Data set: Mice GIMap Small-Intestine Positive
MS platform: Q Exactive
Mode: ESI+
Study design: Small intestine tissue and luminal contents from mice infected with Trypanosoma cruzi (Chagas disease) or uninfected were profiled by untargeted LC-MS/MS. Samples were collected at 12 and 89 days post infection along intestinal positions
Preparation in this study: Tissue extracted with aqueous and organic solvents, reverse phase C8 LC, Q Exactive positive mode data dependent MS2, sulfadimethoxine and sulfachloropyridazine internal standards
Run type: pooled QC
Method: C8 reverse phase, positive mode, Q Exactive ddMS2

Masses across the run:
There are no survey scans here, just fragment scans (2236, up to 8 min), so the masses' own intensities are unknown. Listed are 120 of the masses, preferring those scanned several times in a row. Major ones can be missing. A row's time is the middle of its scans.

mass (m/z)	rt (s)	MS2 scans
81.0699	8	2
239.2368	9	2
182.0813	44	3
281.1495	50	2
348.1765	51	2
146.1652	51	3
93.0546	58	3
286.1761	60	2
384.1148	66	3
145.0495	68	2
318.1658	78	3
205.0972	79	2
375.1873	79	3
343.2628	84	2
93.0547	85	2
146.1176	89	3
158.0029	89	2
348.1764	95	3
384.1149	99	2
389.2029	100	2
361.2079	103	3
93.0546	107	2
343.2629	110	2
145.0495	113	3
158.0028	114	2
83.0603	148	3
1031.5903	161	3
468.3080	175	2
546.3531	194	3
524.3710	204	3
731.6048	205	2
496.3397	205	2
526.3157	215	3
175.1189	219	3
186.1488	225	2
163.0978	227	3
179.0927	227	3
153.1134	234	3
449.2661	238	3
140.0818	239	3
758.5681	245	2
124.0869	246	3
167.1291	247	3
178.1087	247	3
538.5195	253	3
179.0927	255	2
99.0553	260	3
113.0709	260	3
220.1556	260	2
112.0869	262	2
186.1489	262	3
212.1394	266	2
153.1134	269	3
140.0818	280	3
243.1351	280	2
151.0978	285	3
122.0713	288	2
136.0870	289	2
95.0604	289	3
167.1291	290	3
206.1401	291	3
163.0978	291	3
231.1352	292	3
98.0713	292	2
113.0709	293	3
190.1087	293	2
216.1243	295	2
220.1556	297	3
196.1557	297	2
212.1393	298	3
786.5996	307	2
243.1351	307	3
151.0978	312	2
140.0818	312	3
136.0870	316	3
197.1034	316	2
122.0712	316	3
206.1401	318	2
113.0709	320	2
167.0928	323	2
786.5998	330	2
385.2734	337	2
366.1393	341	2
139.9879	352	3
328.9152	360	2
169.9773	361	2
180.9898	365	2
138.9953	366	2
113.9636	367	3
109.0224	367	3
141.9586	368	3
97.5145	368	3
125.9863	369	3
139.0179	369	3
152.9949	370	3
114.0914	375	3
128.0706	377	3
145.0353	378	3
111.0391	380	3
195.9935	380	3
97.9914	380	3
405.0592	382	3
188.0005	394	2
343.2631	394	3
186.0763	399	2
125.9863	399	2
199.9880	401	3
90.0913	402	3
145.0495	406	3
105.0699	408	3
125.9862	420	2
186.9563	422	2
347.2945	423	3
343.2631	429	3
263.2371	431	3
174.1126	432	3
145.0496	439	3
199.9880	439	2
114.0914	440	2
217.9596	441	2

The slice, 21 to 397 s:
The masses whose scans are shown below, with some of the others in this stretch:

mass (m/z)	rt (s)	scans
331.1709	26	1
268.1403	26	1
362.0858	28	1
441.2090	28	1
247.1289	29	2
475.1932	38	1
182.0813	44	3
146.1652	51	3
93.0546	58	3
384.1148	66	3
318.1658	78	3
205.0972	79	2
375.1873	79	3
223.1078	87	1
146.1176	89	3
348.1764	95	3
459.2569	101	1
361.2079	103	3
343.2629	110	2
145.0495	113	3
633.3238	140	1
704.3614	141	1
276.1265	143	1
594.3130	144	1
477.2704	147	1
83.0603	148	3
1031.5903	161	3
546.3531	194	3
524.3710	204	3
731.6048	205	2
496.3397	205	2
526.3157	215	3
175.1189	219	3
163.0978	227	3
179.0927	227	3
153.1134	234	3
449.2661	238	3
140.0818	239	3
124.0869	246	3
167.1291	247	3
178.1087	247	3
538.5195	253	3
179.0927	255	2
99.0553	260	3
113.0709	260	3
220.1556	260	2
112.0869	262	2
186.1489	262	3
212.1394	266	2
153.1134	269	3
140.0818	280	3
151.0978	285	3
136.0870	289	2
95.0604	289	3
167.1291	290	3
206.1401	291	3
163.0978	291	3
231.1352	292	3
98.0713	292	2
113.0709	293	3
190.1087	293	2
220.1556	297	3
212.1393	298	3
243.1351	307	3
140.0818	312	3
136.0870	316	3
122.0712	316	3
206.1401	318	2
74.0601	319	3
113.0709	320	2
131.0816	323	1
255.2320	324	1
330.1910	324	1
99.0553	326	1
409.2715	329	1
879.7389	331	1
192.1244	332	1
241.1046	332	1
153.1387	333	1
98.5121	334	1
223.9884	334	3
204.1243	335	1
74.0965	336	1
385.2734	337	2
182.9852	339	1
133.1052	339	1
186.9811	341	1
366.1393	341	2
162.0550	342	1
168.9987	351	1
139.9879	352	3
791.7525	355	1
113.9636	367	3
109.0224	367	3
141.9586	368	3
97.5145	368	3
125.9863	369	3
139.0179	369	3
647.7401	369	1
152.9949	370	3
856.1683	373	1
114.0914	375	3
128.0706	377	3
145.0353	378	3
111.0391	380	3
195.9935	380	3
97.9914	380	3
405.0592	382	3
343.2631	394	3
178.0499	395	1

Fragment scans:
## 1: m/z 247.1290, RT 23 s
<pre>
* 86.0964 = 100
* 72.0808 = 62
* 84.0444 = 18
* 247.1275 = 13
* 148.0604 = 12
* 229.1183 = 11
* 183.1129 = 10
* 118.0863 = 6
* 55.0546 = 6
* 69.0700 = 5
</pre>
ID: Likely Val-Glu, CC(C)C(N)C(=O)NC(CCC(=O)O)C(=O)O or a close isomer (C10H18N2O5, [M+H]+). (p = 0.71). Class: Carboxylic acids and derivatives.
Fragment ions: 55.0546 C4H7+; 69.0700 C5H9+; 72.0808 C4H10N+; 84.0444 C4H6NO+; 86.0964 C5H12N+; 118.0863 C5H12NO2+; 148.0604 C5H10NO4+ (C5H9NO lost); 183.1129 C9H15N2O2+ (CH2O2 + H2O lost); 229.1183 C10H17N2O4+ (H2O lost); 247.1275 C10H19N2O5+ (precursor)

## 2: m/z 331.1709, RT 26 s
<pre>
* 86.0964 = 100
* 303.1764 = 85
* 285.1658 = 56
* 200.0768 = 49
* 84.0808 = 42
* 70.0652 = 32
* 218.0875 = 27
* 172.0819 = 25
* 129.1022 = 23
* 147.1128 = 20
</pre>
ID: Neutral losses: CO to 303.1764, CH2O2 to 285.1658. Fragments with one fitting formula: 147.1128 C6H15N2O2+, 129.1022 C6H13N2O+, 86.0964 C5H12N+, 84.0808 C5H10N+, 70.0652 C4H8N+. No formula scored well. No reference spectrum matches.

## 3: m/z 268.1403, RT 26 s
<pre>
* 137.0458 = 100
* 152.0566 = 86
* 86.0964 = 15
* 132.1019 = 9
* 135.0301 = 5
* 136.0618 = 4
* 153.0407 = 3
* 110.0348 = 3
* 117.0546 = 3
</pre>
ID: C11H18N5O3+; most likely C11H17N5O3 as [M+H]+. No structure assigned. (p = 0.84). Class: Carboxylic acids and derivatives. A better scan would help confirm this.
Fragment ions: 86.0964 C5H12N+; 132.1019 C6H14NO2+; 135.0301 C5H3N4O+; 137.0458 C5H5N4O+; 152.0566 C5H6N5O+

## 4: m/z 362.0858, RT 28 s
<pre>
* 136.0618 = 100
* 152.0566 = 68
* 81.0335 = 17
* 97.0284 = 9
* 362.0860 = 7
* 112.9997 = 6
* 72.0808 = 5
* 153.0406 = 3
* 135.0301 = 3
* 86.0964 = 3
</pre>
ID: Best ion formula, uncertain: C11H17N5O7P+. (p = 0.57). Class: Purine nucleotides.
Fragment ions: 72.0808 C4H10N+; 81.0335 C5H5O+; 97.0284 C5H5O2+; 112.9997 CH6O4P+; 136.0618 C5H6N5+; 152.0566 C5H6N5O+; 362.0860 C11H17N5O7P+ (precursor)

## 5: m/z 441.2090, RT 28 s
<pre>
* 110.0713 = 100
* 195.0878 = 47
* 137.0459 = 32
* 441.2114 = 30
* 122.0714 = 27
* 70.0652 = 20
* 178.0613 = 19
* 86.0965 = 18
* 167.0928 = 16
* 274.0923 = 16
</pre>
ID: C18H29N6O7+; most likely C18H28N6O7 as [M+H]+. No structure assigned. (p = 0.82).
Fragment ions: 70.0652 C4H8N+; 86.0965 C5H12N+; 110.0713 C5H8N3+; 122.0714 C6H8N3+; 137.0459 C5H5N4O+; 167.0928 C7H11N4O+; 178.0613 C8H8N3O2+; 195.0878 C8H11N4O2+; 274.0923 C11H16NO7+; 441.2114 C18H29N6O7+ (precursor)
Candidates for C18H28N6O7 [M+H]+, with the chance of each: 8% CC(C)CC(NC(=O)C(Cc1cnc[nH]1)NC(=O)CN)C(=O)NC(CC(=O)O)C(=O)O (in silico); 6% CCC(C)C(NC(=O)C(Cc1cnc[nH]1)NC(=O)CN)C(=O)NC(CC(=O)O)C(=O)O (in silico); 86% other

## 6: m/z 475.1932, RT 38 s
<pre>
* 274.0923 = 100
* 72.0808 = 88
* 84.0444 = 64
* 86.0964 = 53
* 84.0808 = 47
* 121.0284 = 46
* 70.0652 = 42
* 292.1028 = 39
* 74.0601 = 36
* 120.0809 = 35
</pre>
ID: Fragments with one fitting formula: 120.0809 C8H10N+, 86.0964 C5H12N+, 84.0808 C5H10N+, 84.0444 C4H6NO+, 74.0601 C3H8NO+, 72.0808 C4H10N+, 70.0652 C4H8N+. Candidate ion formulas, none certain: C20H31N2O11+, score 0.12. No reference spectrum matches.

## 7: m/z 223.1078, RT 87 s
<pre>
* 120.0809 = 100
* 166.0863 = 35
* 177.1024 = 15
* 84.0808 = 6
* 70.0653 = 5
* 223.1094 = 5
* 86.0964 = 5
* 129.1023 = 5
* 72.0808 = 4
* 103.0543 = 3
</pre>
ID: Level 3: C11H14N2O3 | [M+H]+ | Glycyl-L-phenylalanine or isomer | O=C(O)C(Cc1ccccc1)NC(=O)CN.
Fragment ions: 70.0653 C4H8N+; 72.0808 C4H10N+; 84.0808 C5H10N+; 86.0964 C5H12N+; 103.0543 C8H7+; 120.0809 C8H10N+; 166.0863 C9H12NO2+ (C2H3NO lost); 177.1024 C10H13N2O+ (CH2O2 lost); 223.1094 C11H15N2O3+ (precursor)

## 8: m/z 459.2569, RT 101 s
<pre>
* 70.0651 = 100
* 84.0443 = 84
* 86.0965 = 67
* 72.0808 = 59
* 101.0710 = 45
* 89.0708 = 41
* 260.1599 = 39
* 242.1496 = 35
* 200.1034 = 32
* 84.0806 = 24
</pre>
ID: C19H35N6O7+; most likely C19H34N6O7 as [M+H]+. No structure assigned. (p = 0.89).
Fragment ions: 70.0651 C4H8N+; 72.0808 C4H10N+; 84.0443 C4H6NO+; 84.0806 C5H10N+; 86.0965 C5H12N+; 89.0708 C3H9N2O+; 101.0710 C4H9N2O+; 200.1034 C8H14N3O3+; 242.1496 C11H20N3O3+; 260.1599 C11H22N3O4+

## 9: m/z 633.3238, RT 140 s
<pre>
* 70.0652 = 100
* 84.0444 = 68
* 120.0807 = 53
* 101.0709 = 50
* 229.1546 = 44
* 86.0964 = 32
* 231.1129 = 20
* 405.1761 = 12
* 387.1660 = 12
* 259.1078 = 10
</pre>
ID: C30H45N6O9+; most likely C30H44N6O9 as [M+H]+. No structure assigned. (p = 0.99). Class: Polypeptides.
Fragment ions: 70.0652 C4H8N+; 84.0444 C4H6NO+; 86.0964 C5H12N+; 101.0709 C4H9N2O+; 120.0807 C8H10N+; 229.1546 C11H21N2O3+; 231.1129 C13H15N2O2+; 259.1078 C14H15N2O3+; 405.1761 C19H25N4O6+

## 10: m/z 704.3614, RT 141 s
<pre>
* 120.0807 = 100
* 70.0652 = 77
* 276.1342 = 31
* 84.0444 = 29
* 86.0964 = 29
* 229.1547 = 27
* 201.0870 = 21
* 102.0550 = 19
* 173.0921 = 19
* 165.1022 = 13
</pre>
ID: C33H50N7O10+; most likely C33H49N7O10 as [M+H]+. No structure assigned. (p = 0.94). Class: Polypeptides.
Fragment ions: 70.0652 C4H8N+; 84.0444 C4H6NO+; 86.0964 C5H12N+; 102.0550 C4H8NO2+; 120.0807 C8H10N+; 165.1022 C9H13N2O+; 173.0921 C7H13N2O3+; 201.0870 C8H13N2O4+; 229.1547 C11H21N2O3+; 276.1342 C14H18N3O3+

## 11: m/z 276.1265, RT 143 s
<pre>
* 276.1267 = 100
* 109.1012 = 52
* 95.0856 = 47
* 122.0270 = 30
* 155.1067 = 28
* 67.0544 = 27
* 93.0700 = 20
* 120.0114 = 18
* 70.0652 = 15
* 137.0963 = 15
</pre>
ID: Best ion formula, uncertain: C12H22NO4S+. (p = 0.88). Class: Carboxylic acids and derivatives.
Fragment ions: 67.0544 C5H7+; 70.0652 C4H8N+; 93.0700 C7H9+; 95.0856 C7H11+; 109.1012 C8H13+; 120.0114 C3H6NO2S+; 122.0270 C3H8NO2S+; 137.0963 C9H13O+; 155.1067 C9H15O2+; 276.1267 C12H22NO4S+ (precursor)

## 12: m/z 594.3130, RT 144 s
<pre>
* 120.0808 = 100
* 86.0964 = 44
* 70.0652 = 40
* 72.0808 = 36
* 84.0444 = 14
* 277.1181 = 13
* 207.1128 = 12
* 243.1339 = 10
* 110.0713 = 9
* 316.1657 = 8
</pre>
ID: C28H44N5O9+; most likely C28H43N5O9 as [M+H]+. No structure assigned. (p = 0.97). Class: Carboxylic acids and derivatives.
Fragment ions: 70.0652 C4H8N+; 72.0808 C4H10N+; 84.0444 C4H6NO+; 86.0964 C5H12N+; 110.0713 C5H8N3+; 120.0808 C8H10N+; 207.1128 C11H15N2O2+; 243.1339 C11H19N2O4+; 277.1181 C14H17N2O4+; 316.1657 C17H22N3O3+

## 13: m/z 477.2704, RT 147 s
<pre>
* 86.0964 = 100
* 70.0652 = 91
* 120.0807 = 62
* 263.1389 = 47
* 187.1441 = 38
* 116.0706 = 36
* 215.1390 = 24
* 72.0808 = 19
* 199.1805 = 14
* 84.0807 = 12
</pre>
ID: C24H37N4O6+; most likely C24H36N4O6 as [M+H]+. No structure assigned. (p = 0.98).
Fragment ions: 70.0652 C4H8N+; 72.0808 C4H10N+; 84.0807 C5H10N+; 86.0964 C5H12N+; 116.0706 C5H10NO2+; 120.0807 C8H10N+; 187.1441 C9H19N2O2+; 199.1805 C11H23N2O+; 215.1390 C10H19N2O3+; 263.1389 C14H19N2O3+

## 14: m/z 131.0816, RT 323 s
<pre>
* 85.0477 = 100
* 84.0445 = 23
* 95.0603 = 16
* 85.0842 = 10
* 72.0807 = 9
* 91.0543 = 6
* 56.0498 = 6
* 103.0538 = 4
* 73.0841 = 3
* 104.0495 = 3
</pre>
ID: C5H11N2O2+; most likely C5H10N2O2 as [M+H]+. No structure assigned. Some main peaks are unassigned, so the spectrum may be mixed.

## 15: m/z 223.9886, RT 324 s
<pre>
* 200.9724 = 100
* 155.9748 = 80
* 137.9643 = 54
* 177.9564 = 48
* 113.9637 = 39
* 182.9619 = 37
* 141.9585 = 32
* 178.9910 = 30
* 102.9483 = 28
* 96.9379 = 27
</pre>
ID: Likely inorganic or metal-containing ion. A better scan would help confirm this. (p = 0.78)

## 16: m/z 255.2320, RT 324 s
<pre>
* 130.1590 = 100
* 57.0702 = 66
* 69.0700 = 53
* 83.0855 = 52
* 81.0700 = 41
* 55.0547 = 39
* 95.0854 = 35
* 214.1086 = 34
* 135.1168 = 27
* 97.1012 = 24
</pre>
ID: Ion formula C16H31O2+; adduct and structure open. (p = 1.00). Class: Fatty Acyls.
Fragment ions: 55.0547 C4H7+; 57.0702 C4H9+; 69.0700 C5H9+; 81.0700 C6H9+; 83.0855 C6H11+; 95.0854 C7H11+; 97.1012 C7H13+; 135.1168 C10H15+

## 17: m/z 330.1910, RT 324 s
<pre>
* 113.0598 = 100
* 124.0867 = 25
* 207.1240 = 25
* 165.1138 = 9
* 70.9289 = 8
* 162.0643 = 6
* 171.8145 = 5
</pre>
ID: Fragments with one fitting formula: 165.1138 C8H13N4+, 124.0867 C6H10N3+, 113.0598 C6H9O2+. No formula scored well. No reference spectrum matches.

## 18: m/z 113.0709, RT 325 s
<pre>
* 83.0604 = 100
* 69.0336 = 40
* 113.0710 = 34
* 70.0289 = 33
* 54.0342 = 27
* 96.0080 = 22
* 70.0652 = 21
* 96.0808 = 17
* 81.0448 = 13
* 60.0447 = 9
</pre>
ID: C5H9N2O+; most likely C5H8N2O as [M+H]+. No structure assigned. (p = 0.73).
Fragment ions: 54.0342 C3H4N+ (C2H5NO lost); 60.0447 C2H6NO+ (C3H3N lost); 69.0336 C4H5O+ (CH4N2 lost); 70.0289 C3H4NO+ (C2H5N lost); 70.0652 C4H8N+ (HNCO lost); 81.0448 C4H5N2+ (CH4O lost); 83.0604 C4H7N2+ (CH2O lost); 113.0710 C5H9N2O+ (precursor)
Candidates for C5H8N2O [M+H]+, with the chance of each: 13% 2H-pyrimidin-1-ylmethanol, OCN1C=CC=NC1; 87% other

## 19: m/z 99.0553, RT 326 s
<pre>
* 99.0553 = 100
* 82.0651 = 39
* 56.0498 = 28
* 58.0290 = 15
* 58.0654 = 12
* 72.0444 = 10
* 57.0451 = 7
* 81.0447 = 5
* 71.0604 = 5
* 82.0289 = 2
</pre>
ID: Ion formula C4H7N2O+; adduct and structure open. (p = 1.00).
Fragment ions: 56.0498 C3H6N+ (HNCO lost); 57.0451 C2H5N2+ (C2H2O lost); 58.0290 C2H4NO+ (C2H3N lost); 71.0604 C3H7N2+ (CO lost); 72.0444 C3H6NO+ (HCN lost); 81.0447 C4H5N2+ (H2O lost); 82.0289 C4H4NO+ (NH3 lost); 99.0553 C4H7N2O+ (precursor)

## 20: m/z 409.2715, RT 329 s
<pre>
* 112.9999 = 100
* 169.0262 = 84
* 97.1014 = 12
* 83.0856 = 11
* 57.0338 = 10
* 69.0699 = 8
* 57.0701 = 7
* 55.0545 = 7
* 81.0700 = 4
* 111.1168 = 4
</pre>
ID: C20H42O6P+; most likely C20H41O6P as [M+H]+. No structure assigned. (p = 0.90).
Fragment ions: 55.0545 C4H7+; 57.0338 C3H5O+; 57.0701 C4H9+; 69.0699 C5H9+; 83.0856 C6H11+; 97.1014 C7H13+; 112.9999 CH6O4P+; 169.0262 C4H10O5P+
Candidates for C20H41O6P [M+H]+, with the chance of each: 19% CCCCCCCCCCCCCCCC1OCC(COP(=O)(O)OC)O1 (in silico); 81% other

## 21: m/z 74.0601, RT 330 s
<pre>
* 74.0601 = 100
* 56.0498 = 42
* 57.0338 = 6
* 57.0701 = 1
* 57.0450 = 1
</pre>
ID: C3H8NO+; most likely C3H7NO as [M+H]+. No structure assigned. (p = 0.94).
Fragment ions: 56.0498 C3H6N+ (H2O lost); 57.0338 C3H5O+ (NH3 lost); 74.0601 C3H8NO+ (precursor)
Candidates for C3H7NO [M+H]+, with the chance of each: 42% Aminoacetone, CC(=O)CN; 6% Acetone oxime, CC(C)=NO; 3% N-Methylacetamide, CNC(C)=O; 3% 3-Aminopropanal, NCCC=O; 46% other

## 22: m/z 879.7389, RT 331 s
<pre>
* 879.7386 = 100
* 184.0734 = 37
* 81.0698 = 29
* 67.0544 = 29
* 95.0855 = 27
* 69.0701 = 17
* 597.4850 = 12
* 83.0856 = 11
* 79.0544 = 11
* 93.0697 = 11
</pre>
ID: Fragments with one fitting formula: 95.0855 C7H11+, 93.0697 C7H9+, 83.0856 C6H11+, 81.0698 C6H9+, 79.0544 C6H7+, 69.0701 C5H9+, 67.0544 C5H7+. No formula scored well. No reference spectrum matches.

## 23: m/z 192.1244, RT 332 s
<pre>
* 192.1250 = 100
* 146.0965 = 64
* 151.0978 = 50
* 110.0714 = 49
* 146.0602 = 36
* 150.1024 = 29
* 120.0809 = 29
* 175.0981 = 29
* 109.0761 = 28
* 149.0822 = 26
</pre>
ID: Best ion formula, uncertain: C9H14N5+. (p = 0.78).
Fragment ions: 109.0761 C6H9N2+ (C3H5N3 lost); 110.0714 C5H8N3+ (C4H6N2 lost); 149.0822 C7H9N4+ (C2H5N lost); 150.1024 C8H12N3+ (CH2N2 lost); 151.0978 C7H11N4+ (C2H3N lost); 175.0981 C9H11N4+ (NH3 lost); 192.1250 C9H14N5+ (precursor)

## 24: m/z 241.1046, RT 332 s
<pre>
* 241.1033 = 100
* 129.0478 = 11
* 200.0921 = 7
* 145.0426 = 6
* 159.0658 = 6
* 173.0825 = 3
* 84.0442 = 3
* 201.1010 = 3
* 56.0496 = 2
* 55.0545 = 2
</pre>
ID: Fragments with one fitting formula: 173.0825 C9H9N4+, 84.0442 C4H6NO+, 56.0496 C3H6N+, 55.0545 C4H7+. No formula scored well. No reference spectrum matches.

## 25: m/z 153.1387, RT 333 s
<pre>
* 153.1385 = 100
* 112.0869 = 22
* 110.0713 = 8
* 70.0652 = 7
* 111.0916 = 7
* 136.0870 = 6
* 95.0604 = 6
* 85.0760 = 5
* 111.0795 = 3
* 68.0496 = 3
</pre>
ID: Ion formula C9H17N2+; adduct and structure open.

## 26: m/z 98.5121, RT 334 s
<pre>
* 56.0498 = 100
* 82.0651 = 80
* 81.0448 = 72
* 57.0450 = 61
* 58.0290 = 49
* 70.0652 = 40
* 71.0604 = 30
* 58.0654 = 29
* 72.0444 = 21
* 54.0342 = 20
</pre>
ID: No formula scored well. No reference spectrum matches.

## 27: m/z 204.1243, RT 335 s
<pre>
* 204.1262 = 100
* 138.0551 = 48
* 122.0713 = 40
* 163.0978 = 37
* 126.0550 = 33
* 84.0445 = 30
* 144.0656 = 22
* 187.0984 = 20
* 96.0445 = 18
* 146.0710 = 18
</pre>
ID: Neutral losses: NH3 to 187.0984. Fragments with one fitting formula: 163.0978 C8H11N4+, 146.0710 C8H8N3+, 144.0656 C6H10NO3+, 122.0713 C6H8N3+, 84.0445 C4H6NO+. No formula scored well. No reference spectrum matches.

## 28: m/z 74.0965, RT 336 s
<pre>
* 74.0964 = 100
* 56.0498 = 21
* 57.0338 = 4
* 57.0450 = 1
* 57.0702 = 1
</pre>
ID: Best ion formula, uncertain: C4H12N+.

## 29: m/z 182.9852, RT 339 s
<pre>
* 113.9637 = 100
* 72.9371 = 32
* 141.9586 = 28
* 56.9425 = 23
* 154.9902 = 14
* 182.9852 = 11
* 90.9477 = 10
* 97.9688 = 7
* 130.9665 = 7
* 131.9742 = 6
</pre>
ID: Likely inorganic or metal-containing ion. (p = 0.80)

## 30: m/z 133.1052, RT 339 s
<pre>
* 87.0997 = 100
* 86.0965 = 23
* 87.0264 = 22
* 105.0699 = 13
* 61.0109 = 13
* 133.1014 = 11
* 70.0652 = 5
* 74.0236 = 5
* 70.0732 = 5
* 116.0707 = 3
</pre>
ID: Ion formula C6H14NO2+; adduct and structure open. What was isolated is the M+1 isotope of that ion.

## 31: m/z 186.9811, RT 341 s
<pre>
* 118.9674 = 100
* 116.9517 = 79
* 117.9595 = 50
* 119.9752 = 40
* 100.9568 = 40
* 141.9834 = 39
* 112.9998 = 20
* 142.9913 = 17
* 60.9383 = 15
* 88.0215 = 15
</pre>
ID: Likely inorganic or metal-containing ion. (p = 0.80)

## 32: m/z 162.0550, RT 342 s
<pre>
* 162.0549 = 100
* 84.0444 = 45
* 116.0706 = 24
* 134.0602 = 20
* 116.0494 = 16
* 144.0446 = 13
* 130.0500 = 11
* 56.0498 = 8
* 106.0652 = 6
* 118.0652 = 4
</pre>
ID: C9H8NO2+; most likely C9H7NO2 as [M+H]+. No structure assigned.

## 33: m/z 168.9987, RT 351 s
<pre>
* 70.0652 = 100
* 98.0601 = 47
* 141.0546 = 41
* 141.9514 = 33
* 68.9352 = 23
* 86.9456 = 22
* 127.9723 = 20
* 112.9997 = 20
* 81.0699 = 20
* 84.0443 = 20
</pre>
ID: No formula scored well. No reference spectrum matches.

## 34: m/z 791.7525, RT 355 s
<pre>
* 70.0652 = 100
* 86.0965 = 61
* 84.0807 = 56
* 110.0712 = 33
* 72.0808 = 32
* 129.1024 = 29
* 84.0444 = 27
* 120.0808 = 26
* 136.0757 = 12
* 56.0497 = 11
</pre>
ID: Fragments with one fitting formula: 136.0757 C8H10NO+, 129.1024 C6H13N2O+, 120.0808 C8H10N+, 110.0712 C5H8N3+, 86.0965 C5H12N+, 84.0807 C5H10N+, 84.0444 C4H6NO+, 72.0808 C4H10N+, 70.0652 C4H8N+, 56.0497 C3H6N+. No formula scored well. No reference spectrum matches.

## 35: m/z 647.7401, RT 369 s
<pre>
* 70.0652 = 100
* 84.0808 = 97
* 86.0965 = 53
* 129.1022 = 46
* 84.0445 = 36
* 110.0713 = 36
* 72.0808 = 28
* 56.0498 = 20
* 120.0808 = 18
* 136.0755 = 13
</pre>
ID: Fragments with one fitting formula: 136.0755 C8H10NO+, 129.1022 C6H13N2O+, 120.0808 C8H10N+, 110.0713 C5H8N3+, 86.0965 C5H12N+, 84.0808 C5H10N+, 84.0445 C4H6NO+, 72.0808 C4H10N+, 70.0652 C4H8N+, 56.0498 C3H6N+. No formula scored well. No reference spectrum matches.

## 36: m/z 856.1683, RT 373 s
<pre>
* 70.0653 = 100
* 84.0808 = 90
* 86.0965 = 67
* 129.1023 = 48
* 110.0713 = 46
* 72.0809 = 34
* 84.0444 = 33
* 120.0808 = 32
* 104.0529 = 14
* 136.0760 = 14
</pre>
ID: Fragments with one fitting formula: 136.0760 C8H10NO+, 129.1023 C6H13N2O+, 120.0808 C8H10N+, 110.0713 C5H8N3+, 86.0965 C5H12N+, 84.0808 C5H10N+, 84.0444 C4H6NO+, 72.0809 C4H10N+, 70.0653 C4H8N+. No formula scored well. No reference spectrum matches.

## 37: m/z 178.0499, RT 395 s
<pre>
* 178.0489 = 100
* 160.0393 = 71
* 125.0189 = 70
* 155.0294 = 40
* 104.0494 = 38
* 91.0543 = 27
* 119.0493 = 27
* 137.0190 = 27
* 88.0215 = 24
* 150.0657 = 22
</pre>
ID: Best ion formula, uncertain: C9H8NO3+.

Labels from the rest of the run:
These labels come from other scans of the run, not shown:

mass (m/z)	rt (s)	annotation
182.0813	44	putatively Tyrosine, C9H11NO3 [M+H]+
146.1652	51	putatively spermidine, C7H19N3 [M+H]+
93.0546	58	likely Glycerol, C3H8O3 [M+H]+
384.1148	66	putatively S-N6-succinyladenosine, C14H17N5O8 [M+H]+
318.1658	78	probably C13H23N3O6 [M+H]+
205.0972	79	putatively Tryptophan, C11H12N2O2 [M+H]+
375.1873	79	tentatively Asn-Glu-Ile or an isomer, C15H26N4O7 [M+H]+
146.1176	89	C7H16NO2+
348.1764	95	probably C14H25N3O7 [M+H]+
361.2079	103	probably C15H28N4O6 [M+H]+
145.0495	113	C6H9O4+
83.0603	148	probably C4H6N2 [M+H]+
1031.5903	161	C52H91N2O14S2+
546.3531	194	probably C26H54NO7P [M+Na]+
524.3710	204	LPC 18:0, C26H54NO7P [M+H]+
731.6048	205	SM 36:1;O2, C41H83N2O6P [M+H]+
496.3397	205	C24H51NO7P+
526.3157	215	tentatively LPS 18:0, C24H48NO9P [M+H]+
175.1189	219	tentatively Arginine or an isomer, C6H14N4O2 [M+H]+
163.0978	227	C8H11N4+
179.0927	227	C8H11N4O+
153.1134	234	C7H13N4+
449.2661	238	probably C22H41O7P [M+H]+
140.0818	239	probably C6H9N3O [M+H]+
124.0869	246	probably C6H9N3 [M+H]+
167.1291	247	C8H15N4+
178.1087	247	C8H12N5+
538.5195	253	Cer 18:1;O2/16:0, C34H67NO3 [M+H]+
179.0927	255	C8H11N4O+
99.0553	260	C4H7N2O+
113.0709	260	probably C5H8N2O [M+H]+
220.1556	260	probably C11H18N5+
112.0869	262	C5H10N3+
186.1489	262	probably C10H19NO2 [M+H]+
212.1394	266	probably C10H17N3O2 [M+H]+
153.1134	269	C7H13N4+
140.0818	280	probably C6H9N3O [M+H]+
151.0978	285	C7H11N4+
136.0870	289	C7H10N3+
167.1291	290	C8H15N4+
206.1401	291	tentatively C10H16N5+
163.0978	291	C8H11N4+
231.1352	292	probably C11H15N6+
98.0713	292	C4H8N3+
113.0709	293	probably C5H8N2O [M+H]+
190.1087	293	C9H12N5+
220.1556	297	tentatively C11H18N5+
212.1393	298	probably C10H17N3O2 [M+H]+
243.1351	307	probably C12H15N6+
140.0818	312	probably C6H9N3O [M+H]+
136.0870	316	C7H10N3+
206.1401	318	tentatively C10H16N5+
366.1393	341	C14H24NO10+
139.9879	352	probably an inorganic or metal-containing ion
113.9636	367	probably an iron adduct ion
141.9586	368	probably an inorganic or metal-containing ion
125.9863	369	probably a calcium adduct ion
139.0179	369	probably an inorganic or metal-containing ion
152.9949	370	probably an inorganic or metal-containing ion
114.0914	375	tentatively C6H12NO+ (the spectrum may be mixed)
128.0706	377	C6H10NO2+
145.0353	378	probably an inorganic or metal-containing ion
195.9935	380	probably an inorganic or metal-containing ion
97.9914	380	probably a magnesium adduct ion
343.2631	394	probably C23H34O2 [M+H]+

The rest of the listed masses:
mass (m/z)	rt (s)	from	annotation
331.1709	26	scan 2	unknown
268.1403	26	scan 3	probably C11H17N5O3 [M+H]+
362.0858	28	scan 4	tentatively C11H17N5O7P+
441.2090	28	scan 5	probably C18H28N6O7 [M+H]+
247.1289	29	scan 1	likely Val-Glu or an isomer, C10H18N2O5 [M+H]+
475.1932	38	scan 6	unknown
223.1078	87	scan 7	tentatively Glycyl-L-phenylalanine or an isomer, C11H14N2O3 [M+H]+
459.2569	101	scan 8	probably C19H34N6O7 [M+H]+
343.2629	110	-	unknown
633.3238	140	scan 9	probably C30H44N6O9 [M+H]+
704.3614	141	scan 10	probably C33H49N7O10 [M+H]+
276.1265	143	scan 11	tentatively C12H22NO4S+
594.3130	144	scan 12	probably C28H43N5O9 [M+H]+
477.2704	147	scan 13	probably C24H36N4O6 [M+H]+
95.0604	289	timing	probably [M+H-H2O]+ of the molecule that gives 113.0709 (C5H8N2O)
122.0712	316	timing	probably [M+H-H2O]+ of the molecule that gives 140.0818 (C6H9N3O)
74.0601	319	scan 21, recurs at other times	probably C3H7NO [M+H]+ (perhaps background, or a peak's tail)
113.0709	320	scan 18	probably C5H8N2O [M+H]+
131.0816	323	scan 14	probably C5H10N2O2 [M+H]+ (the spectrum may be mixed)
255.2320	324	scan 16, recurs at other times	C16H31O2+ (perhaps background, or a peak's tail)
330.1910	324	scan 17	unknown
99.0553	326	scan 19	C4H7N2O+
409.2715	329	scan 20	probably C20H41O6P [M+H]+
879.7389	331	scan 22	unknown
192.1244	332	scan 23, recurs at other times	tentatively C9H14N5+ (perhaps background, or a peak's tail)
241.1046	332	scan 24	unknown
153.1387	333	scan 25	probably C9H17N2+
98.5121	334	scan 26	unknown
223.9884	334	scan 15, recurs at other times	probably an inorganic or metal-containing ion (perhaps background, or a peak's tail)
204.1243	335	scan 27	unknown
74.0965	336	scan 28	tentatively C4H12N+
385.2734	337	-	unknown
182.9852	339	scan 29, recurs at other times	probably an inorganic or metal-containing ion (perhaps background, or a peak's tail)
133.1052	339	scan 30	perhaps an isotope peak of C6H14NO2+
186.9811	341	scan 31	probably an inorganic or metal-containing ion
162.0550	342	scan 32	probably C9H7NO2 [M+H]+
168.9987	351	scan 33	unknown
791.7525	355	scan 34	unknown
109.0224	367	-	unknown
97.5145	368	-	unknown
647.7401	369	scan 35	unknown
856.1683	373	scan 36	unknown
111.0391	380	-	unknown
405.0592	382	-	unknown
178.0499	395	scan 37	tentatively C9H8NO3+

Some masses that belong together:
- At 293 s, 2 masses probably come from one molecule, C5H8N2O: 113.0709 [M+H]+ and 95.0604 [M+H-H2O]+.
- At 312 s, 2 masses probably come from one molecule, C6H9N3O: 140.0818 [M+H]+ and 122.0712 [M+H-H2O]+.